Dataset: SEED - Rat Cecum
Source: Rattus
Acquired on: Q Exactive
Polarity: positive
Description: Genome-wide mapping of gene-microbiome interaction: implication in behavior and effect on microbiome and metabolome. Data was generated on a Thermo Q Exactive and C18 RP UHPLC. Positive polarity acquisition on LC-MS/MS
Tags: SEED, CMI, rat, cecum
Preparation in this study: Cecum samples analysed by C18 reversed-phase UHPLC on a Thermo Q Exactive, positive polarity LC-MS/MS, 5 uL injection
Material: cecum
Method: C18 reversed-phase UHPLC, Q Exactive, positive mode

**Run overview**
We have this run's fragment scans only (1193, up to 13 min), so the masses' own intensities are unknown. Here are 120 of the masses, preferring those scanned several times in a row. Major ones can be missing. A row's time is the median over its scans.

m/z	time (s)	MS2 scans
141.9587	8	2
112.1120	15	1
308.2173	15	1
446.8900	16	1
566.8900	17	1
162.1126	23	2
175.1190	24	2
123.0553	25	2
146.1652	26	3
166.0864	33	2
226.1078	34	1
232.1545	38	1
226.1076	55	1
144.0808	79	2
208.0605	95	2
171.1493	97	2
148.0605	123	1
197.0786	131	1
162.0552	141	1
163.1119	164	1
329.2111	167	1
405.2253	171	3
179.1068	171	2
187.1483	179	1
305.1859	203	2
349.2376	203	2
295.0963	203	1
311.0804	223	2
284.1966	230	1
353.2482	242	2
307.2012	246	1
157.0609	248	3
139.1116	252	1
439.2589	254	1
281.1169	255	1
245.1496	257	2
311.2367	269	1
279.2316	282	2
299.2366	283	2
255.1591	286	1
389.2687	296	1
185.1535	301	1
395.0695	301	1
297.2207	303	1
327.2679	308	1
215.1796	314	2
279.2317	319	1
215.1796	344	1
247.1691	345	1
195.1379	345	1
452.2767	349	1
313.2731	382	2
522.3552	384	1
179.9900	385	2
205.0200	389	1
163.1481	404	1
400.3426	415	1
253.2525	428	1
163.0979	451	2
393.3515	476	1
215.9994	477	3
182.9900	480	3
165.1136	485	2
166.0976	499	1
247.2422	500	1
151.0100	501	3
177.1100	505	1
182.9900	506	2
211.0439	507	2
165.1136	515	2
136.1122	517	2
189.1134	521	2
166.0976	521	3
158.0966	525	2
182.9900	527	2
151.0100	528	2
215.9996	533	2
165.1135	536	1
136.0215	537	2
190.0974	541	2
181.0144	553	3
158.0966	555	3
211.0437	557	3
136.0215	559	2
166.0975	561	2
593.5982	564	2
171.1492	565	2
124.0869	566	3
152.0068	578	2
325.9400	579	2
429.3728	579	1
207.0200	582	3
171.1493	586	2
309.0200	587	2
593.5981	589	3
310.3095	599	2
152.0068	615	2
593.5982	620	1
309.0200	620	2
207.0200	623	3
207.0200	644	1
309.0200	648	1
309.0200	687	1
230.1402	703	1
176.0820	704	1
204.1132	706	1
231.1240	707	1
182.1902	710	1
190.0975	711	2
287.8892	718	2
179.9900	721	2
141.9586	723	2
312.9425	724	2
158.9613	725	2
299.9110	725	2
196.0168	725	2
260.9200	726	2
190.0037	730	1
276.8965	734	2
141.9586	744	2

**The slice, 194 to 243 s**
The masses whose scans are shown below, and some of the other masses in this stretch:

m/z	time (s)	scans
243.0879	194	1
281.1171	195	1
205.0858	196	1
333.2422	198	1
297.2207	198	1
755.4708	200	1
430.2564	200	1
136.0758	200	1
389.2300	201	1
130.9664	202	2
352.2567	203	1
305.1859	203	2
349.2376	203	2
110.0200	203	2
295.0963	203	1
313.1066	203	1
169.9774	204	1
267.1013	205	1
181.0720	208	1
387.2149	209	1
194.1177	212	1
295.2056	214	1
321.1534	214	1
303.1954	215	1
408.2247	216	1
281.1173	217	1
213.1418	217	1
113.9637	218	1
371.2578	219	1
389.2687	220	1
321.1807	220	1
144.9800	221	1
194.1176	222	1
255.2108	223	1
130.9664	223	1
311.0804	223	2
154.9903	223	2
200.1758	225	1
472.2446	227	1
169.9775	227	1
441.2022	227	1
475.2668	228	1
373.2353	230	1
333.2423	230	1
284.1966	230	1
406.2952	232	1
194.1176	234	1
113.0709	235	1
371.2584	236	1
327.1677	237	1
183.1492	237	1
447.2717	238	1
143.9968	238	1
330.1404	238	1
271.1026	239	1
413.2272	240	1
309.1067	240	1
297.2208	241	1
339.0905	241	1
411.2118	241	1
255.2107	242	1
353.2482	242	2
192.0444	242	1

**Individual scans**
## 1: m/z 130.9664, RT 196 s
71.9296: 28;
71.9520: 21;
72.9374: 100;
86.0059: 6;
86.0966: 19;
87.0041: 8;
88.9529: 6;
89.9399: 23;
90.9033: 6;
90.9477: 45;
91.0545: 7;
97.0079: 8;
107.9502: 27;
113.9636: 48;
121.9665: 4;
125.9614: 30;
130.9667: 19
Reads as inorganic or metal-containing ion.

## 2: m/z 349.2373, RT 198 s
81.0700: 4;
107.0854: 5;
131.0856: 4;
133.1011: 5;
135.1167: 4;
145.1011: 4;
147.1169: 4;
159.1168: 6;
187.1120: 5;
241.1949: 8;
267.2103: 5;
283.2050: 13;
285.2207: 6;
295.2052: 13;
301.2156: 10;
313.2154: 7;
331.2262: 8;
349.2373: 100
[M+H]+ of C21H32O4; best candidate, uncertain: Alfadolone, CC12CC(=O)C3C(CCC4CC(O)CCC43C)C1CCC2C(=O)CO. Likely class: Steroids and steroid derivatives.
Chance of each structure for C21H32O4 [M+H]+:
  Alfadolone, CC12CC(=O)C3C(CCC4CC(O)CCC43C)C1CCC2C(=O)CO: 0.61
  CC(=O)C1(O)CCC2C3CCC4CC(O)CCC4(C)C3C(=O)CC21C: 0.07
  CC12CCCCC1CCC1C2C2CC3(C(O)O2)C(C(=O)CO)CCC13: 0.05
  CC12CCC(O)CC1CCC1C2C(=O)CC2(C)C1CCC(=O)C2(C)O: 0.04
  not listed: 0.23
Peak formulas, by exact mass:
  81.0700 = C6H9+
  107.0854 = C8H11+
  131.0856 = C10H11+
  133.1011 = C10H13+
  135.1167 = C10H15+
  145.1011 = C11H13+
  147.1169 = C11H15+
  159.1168 = C12H15+
  187.1120 = C13H15O+
  241.1949 = C18H25+
  267.2103 = C20H27+
  283.2050 = C20H27O+
  285.2207 = C20H29O+ (loss of CH2O2 + H2O)
  295.2052 = C21H27O+ (loss of 3 H2O)
  301.2156 = C20H29O2+ (loss of CH4O2)
  313.2154 = C21H29O2+ (loss of 2 H2O)
  331.2262 = C21H31O3+ (loss of H2O)
  349.2373 = C21H33O4+ precursor

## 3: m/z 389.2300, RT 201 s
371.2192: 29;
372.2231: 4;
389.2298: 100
[M+Na]+ of C21H34O5; best candidate, uncertain: Arbaprostil, CCCCCC(C)(O)C=CC1C(O)CC(=O)C1CC=CCCCC(=O)O. Likely class: Fatty Acyls.
Chance of each structure for C21H34O5 [M+Na]+:
  Arbaprostil, CCCCCC(C)(O)C=CC1C(O)CC(=O)C1CC=CCCCC(=O)O: 0.65
  Prostaglandin E2 methyl ester, CCCCCC(O)C=CC1C(O)CC(=O)C1CC=CCCCC(=O)OC: 0.04
  CCCCCC(O)C=CC1C(CCCCCCC(=O)O)=C(C=O)CC1O: 0.03
  not listed: 0.28
Peak formulas, by exact mass:
  371.2192 = C21H32NaO4+ (loss of H2O)
  389.2298 = C21H34NaO5+ precursor

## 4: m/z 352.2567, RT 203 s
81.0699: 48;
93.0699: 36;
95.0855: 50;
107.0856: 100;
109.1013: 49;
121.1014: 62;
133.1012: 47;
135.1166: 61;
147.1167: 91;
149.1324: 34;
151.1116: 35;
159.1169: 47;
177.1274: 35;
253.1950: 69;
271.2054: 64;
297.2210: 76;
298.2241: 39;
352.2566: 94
Losses from the precursor: 3 H2O to 298.2241. Low-mass fragments fit 151.1116 C10H15O+, 149.1324 C11H17+, 147.1167 C11H15+, 135.1166 C10H15+, 133.1012 C10H13+, 121.1014 C9H13+, 109.1013 C8H13+, 107.0856 C8H11+, 95.0855 C7H11+, 93.0699 C7H9+, 81.0699 C6H9+. Formula: undetermined. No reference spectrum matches.

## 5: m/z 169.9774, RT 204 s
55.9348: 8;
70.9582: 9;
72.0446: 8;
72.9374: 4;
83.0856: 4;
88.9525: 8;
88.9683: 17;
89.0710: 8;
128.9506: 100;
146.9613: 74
Reads as inorganic or metal-containing ion.

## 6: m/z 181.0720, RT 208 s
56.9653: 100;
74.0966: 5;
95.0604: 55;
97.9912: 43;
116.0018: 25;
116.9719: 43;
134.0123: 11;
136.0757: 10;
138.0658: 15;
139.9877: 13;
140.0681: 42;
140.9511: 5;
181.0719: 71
Tentative composition C7H9N4O2+. This spectrum alone may not be enough to confirm it.

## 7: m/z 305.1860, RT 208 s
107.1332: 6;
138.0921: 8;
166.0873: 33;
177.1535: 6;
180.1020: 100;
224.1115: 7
C17H25N2O3+; most likely C17H24N2O3 as [M+H]+. No structure assigned. This scan alone may not settle the call.
Peak formulas, by exact mass:
  138.0921 = C8H12NO+
  180.1020 = C10H14NO2+

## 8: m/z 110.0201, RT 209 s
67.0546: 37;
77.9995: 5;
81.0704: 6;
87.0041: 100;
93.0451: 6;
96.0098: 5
Reads as inorganic or metal-containing ion. This scan alone may not settle the call.

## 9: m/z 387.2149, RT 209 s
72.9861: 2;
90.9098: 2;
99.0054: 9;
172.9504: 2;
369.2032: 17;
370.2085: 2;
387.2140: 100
Tentative composition C21H32NaO5+. This scan alone may not settle the call.
Peak formulas, by exact mass:
  99.0054 = C2H4NaO3+
  369.2032 = C21H30NaO4+ (loss of H2O)
  387.2140 = C21H32NaO5+ precursor

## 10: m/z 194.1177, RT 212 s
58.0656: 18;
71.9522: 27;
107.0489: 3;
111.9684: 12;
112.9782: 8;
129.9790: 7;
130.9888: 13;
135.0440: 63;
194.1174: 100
C11H16NO2+; most likely C11H16NO2 as [M]+. No structure assigned.
Chance of each structure for C11H16NO2 [M]+:
  (4-carboxyphenyl)methyl-trimethylazanium, C[N+](C)(C)Cc1ccc(C(=O)O)cc1: 0.48
  (3-carboxyphenyl)methyl-trimethylazanium, C[N+](C)(C)Cc1cccc(C(=O)O)c1: 0.03
  not listed: 0.49
Peak formulas, by exact mass:
  58.0656 = C3H8N+
  107.0489 = C7H7O+ (loss of C4H9NO)
  135.0440 = C8H7O2+ (loss of C3H9N)
  194.1174 = C11H16NO2+ precursor

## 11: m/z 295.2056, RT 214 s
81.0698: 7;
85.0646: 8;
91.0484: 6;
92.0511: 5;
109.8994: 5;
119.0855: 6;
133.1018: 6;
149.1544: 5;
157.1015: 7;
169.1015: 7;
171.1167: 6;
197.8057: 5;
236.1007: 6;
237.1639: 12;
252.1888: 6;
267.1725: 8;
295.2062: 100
Likely dydrogesterone, CC(=O)C1CCC2C3C=CC4=CC(=O)CCC4(C)C3CCC12C (C21H28O2, [M+H-H2O]+). This scan alone may not settle the call.
Chance of each structure for C21H28O2 [M+H-H2O]+:
  dydrogesterone, CC(=O)C1CCC2C3C=CC4=CC(=O)CCC4(C)C3CCC12C: 0.73
  not listed: 0.27
Peak formulas, by exact mass:
  81.0698 = C6H9+
  85.0646 = C5H9O+
  119.0855 = C9H11+
  133.1018 = C10H13+
  157.1015 = C12H13+
  169.1015 = C13H13+
  171.1167 = C13H15+
  237.1639 = C18H21+ (loss of C3H6O)
  295.2062 = C21H27O+ precursor

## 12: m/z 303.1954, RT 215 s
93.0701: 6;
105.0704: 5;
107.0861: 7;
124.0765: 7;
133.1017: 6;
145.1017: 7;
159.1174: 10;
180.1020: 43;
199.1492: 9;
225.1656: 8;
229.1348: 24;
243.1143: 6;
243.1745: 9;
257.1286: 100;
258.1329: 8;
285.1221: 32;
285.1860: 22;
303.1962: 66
Tentative composition C19H27O3+. This scan alone may not settle the call. Much of the strong signal is not assigned to this ion.

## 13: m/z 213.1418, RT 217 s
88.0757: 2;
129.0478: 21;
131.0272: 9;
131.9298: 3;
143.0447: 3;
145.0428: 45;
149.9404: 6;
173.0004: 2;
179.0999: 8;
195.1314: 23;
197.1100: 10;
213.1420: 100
Reads as inorganic or metal-containing ion. This scan alone may not settle the call.

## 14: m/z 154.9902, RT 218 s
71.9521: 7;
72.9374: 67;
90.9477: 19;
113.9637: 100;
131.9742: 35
Reads as inorganic or metal-containing ion.

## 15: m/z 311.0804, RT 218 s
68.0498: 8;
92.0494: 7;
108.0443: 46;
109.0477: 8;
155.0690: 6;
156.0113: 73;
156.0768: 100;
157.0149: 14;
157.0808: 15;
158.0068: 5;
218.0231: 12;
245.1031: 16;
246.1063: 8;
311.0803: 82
Likely Sulfadimethoxine, COc1cc(NS(=O)(=O)c2ccc(N)cc2)nc(OC)n1 (C12H14N4O4S, [M+H]+). Likely class: Benzene and substituted derivatives.
Chance of each structure for C12H14N4O4S [M+H]+:
  Sulfadimethoxine, COc1cc(NS(=O)(=O)c2ccc(N)cc2)nc(OC)n1: 0.79
  sulphamoprine, COc1cc(OC)nc(NS(=O)(=O)c2ccc(N)cc2)n1: 0.09
  Sulfadoxine, COc1ncnc(NS(=O)(=O)c2ccc(N)cc2)c1OC: 0.05
  not listed: 0.07
Peak formulas, by exact mass:
  68.0498 = C4H6N+
  92.0494 = C6H6N+
  108.0443 = C6H6NO+
  156.0113 = C6H6NO2S+
  156.0768 = C6H10N3O2+
  218.0231 = C6H8N3O4S+ (loss of C6H7N)
  245.1031 = C12H13N4O2+ (loss of H2O2S)
  311.0803 = C12H15N4O4S+ precursor

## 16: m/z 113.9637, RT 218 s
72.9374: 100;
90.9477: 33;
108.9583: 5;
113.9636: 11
Probably not a sample metabolite as such: iron adduct ion, FeC2H4NO+.

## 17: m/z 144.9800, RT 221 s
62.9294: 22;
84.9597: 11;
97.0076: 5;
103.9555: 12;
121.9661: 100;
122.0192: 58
Reads as inorganic or metal-containing ion.

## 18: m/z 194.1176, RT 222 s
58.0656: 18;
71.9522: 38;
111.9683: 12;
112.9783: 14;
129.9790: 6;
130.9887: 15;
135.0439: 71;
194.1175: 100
C11H16NO2+; most likely C11H16NO2 as [M]+. No structure assigned.
Chance of each structure for C11H16NO2 [M]+:
  (4-carboxyphenyl)methyl-trimethylazanium, C[N+](C)(C)Cc1ccc(C(=O)O)cc1: 0.48
  (3-carboxyphenyl)methyl-trimethylazanium, C[N+](C)(C)Cc1cccc(C(=O)O)c1: 0.03
  not listed: 0.49
Peak formulas, by exact mass:
  58.0656 = C3H8N+
  135.0439 = C8H7O2+ (loss of C3H9N)
  194.1175 = C11H16NO2+ precursor

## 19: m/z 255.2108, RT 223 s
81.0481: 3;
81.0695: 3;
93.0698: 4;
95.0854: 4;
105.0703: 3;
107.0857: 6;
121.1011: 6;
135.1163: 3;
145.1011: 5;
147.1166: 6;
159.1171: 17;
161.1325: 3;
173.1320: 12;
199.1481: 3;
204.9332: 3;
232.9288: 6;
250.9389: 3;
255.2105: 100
Tentatively androst-5-en-3beta,17beta-diol, CC12CCC(O)CC1=CCC1C2CCC2(C)C(O)CCC12 or a related isomer (C19H30O2, [M+H-2H2O]+). Likely class: Steroids and steroid derivatives.
Chance of each structure for C19H30O2 [M+H-2H2O]+:
  androst-5-en-3beta,17beta-diol, CC12CCC(O)CC1=CCC1C2CCC2(C)C(O)CCC12: 0.39
  CC12C=CCC1C1C(O)CC3CC(O)CCC3(C)C1CC2: 0.13
  Cetadiol, CC12CCC3C(CC=C4CC(O)CCC43C)C1CC(O)C2: 0.05
  not listed: 0.43
Peak formulas, by exact mass:
  81.0695 = C6H9+
  93.0698 = C7H9+
  95.0854 = C7H11+
  105.0703 = C8H9+
  107.0857 = C8H11+
  121.1011 = C9H13+
  135.1163 = C10H15+
  145.1011 = C11H13+
  147.1166 = C11H15+
  159.1171 = C12H15+ (loss of C7H12)
  161.1325 = C12H17+ (loss of C7H10)
  173.1320 = C13H17+ (loss of C6H10)
  199.1481 = C15H19+ (loss of C4H8)
  255.2105 = C19H27+ precursor

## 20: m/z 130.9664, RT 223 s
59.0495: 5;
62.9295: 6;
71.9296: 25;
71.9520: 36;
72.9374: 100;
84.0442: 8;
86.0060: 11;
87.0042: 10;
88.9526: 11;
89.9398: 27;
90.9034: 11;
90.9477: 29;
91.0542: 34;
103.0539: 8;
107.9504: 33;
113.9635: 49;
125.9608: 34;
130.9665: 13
Reads as inorganic or metal-containing ion.

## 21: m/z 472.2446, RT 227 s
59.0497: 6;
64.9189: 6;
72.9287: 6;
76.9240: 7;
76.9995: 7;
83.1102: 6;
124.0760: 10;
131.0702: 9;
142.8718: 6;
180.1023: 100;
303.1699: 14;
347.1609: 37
Low-mass fragments fit 131.0702 C6H11O3+, 124.0760 C7H10NO+, 59.0497 C3H7O+. Tentative formulas, best first: C25H34N3O6+, score 0.38. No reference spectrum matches.

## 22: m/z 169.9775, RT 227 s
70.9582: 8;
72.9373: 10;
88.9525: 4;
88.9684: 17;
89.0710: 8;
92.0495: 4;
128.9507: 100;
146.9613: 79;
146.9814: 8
Reads as inorganic or metal-containing ion.

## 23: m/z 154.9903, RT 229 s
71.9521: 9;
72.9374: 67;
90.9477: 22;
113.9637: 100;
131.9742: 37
Reads as inorganic or metal-containing ion.

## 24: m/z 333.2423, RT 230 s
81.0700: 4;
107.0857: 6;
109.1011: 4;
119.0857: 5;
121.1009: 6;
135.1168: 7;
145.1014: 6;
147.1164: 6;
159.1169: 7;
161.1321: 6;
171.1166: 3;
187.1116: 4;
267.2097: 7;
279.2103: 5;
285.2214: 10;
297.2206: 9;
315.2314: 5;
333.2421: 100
Tentatively Alfaxalone, CC(=O)C1CCC2C3CCC4CC(O)CCC4(C)C3C(=O)CC12C or a related isomer (C21H32O3, [M+H]+). Likely class: Steroids and steroid derivatives.
Chance of each structure for C21H32O3 [M+H]+:
  Alfaxalone, CC(=O)C1CCC2C3CCC4CC(O)CCC4(C)C3C(=O)CC12C: 0.47
  CC(=O)C1CCC2C3CCC4CC(O)CCC4(C)C3C3OC3C12C: 0.06
  not listed: 0.47
Peak formulas, by exact mass:
  81.0700 = C6H9+
  107.0857 = C8H11+
  109.1011 = C8H13+
  119.0857 = C9H11+
  121.1009 = C9H13+
  135.1168 = C10H15+
  145.1014 = C11H13+
  147.1164 = C11H15+
  159.1169 = C12H15+
  161.1321 = C12H17+
  171.1166 = C13H15+
  187.1116 = C13H15O+
  279.2103 = C21H27+ (loss of 3 H2O)
  285.2214 = C20H29O+ (loss of CH4O2)
  297.2206 = C21H29O+ (loss of 2 H2O)
  315.2314 = C21H31O2+ (loss of H2O)
  333.2421 = C21H33O3+ precursor

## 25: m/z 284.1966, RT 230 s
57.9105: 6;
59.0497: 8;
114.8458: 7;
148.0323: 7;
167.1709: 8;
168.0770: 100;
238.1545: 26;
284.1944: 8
Losses from the precursor: C2H6O to 238.1545. Low-mass fragments fit 168.0770 C7H10N3O2+, 59.0497 C3H7O+. Tentative formulas, best first: C14H26N3O3+, score 0.43. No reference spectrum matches.

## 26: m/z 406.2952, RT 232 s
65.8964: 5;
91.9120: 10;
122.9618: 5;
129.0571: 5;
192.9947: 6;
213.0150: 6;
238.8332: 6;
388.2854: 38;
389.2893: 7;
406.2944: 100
Tentative composition C24H40NO4+.

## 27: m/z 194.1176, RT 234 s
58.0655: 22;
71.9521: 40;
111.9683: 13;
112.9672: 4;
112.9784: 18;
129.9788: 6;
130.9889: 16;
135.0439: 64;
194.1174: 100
C11H16NO2+; most likely C11H16NO2 as [M]+. No structure assigned.

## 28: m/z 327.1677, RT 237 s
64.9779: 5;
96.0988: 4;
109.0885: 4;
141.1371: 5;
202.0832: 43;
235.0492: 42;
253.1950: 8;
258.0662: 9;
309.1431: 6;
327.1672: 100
Tentative composition C17H24N2NaO3+. This scan alone may not settle the call.

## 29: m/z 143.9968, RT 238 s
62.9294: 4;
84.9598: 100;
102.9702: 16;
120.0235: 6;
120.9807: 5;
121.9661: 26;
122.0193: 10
Reads as inorganic or metal-containing ion.

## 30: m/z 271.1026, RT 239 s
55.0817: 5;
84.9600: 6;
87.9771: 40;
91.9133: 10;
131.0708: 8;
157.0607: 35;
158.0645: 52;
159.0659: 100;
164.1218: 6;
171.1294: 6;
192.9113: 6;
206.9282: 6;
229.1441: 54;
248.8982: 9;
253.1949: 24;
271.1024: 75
Low-mass fragments fit 157.0607 C6H9N2O3+, 131.0708 C6H11O3+. Formula: undetermined. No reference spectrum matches.

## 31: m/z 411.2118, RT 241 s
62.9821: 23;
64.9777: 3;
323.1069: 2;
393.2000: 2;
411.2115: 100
Tentative composition C24H31N2O2S+. This scan alone may not settle the call.

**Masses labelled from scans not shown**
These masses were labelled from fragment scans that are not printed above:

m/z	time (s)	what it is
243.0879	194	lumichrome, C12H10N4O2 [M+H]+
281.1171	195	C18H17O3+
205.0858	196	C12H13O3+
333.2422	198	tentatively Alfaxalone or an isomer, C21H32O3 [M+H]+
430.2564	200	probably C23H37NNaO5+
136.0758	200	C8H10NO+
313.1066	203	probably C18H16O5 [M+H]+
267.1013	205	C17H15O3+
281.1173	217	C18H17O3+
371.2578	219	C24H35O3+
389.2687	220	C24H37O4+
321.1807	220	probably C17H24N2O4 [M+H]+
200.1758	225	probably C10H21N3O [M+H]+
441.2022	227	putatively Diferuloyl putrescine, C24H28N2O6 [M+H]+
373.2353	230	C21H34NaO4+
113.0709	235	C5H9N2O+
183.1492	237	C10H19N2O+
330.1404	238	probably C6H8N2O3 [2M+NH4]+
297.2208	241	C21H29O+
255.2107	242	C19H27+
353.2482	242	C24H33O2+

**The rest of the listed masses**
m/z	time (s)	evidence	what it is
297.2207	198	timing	probably [M+H-2H2O]+ of the molecule that gives 333.2422 (tentatively Alfaxalone or an isomer)
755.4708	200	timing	probably [2M+Na]+ of the molecule that gives 389.2300 (tentatively Arbaprostil)
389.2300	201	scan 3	tentatively Arbaprostil, C21H34O5 [M+Na]+
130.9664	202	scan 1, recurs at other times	probably an inorganic or metal-containing ion (perhaps background, or a peak's tail)
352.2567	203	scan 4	not assigned
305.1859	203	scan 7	probably C17H24N2O3 [M+H]+
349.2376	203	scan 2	tentatively Alfadolone, C21H32O4 [M+H]+
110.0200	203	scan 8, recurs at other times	probably an inorganic or metal-containing ion (perhaps background, or a peak's tail)
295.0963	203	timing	probably [M+H-H2O]+ of the molecule that gives 313.1066 (C18H16O5)
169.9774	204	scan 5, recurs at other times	probably an inorganic or metal-containing ion (perhaps background, or a peak's tail)
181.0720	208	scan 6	tentatively C7H9N4O2+
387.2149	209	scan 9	tentatively C21H32NaO5+
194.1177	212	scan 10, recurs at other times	probably C11H16NO2 [M]+ (perhaps background, or a peak's tail)
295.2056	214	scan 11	likely dydrogesterone, C21H28O2 [M+H-H2O]+
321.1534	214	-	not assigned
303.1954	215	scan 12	tentatively C19H27O3+ (the spectrum may be mixed)
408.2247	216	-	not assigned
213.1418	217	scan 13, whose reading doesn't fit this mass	not assigned
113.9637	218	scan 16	probably an iron adduct ion
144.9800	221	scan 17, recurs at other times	probably an inorganic or metal-containing ion (perhaps background, or a peak's tail)
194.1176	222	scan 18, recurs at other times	probably C11H16NO2 [M]+ (perhaps background, or a peak's tail)
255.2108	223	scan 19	tentatively androst-5-en-3beta,17beta-diol or an isomer, C19H30O2 [M+H-2H2O]+
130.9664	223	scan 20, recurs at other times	probably an inorganic or metal-containing ion (perhaps background, or a peak's tail)
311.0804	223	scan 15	likely Sulfadimethoxine, C12H14N4O4S [M+H]+, often an added standard
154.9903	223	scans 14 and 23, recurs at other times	probably an inorganic or metal-containing ion (perhaps background, or a peak's tail)
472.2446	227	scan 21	not assigned
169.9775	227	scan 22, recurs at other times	probably an inorganic or metal-containing ion (perhaps background, or a peak's tail)
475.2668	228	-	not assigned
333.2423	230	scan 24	tentatively Alfaxalone or an isomer, C21H32O3 [M+H]+
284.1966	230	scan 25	not assigned
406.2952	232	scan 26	tentatively C24H40NO4+
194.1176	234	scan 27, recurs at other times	probably C11H16NO2 [M]+ (perhaps background, or a peak's tail)
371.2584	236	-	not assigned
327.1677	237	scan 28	tentatively C17H24N2NaO3+
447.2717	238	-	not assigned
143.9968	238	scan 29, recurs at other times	probably an inorganic or metal-containing ion (perhaps background, or a peak's tail)
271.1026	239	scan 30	not assigned
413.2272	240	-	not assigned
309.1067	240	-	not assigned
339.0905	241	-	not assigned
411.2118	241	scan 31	tentatively C24H31N2O2S+
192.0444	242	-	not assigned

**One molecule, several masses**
- At 198 s, 2 masses probably come from one molecule, tentatively Alfaxalone or an isomer (C21H32O3): 333.2422 [M+H]+ and 297.2207 [M+H-2H2O]+.
- At 201 s, 2 masses probably come from one molecule, tentatively Arbaprostil (C21H34O5): 389.2300 [M+Na]+ and 755.4708 [2M+Na]+.
- At 203 s, 2 masses probably come from one molecule, C18H16O5: 313.1066 [M+H]+ and 295.0963 [M+H-H2O]+.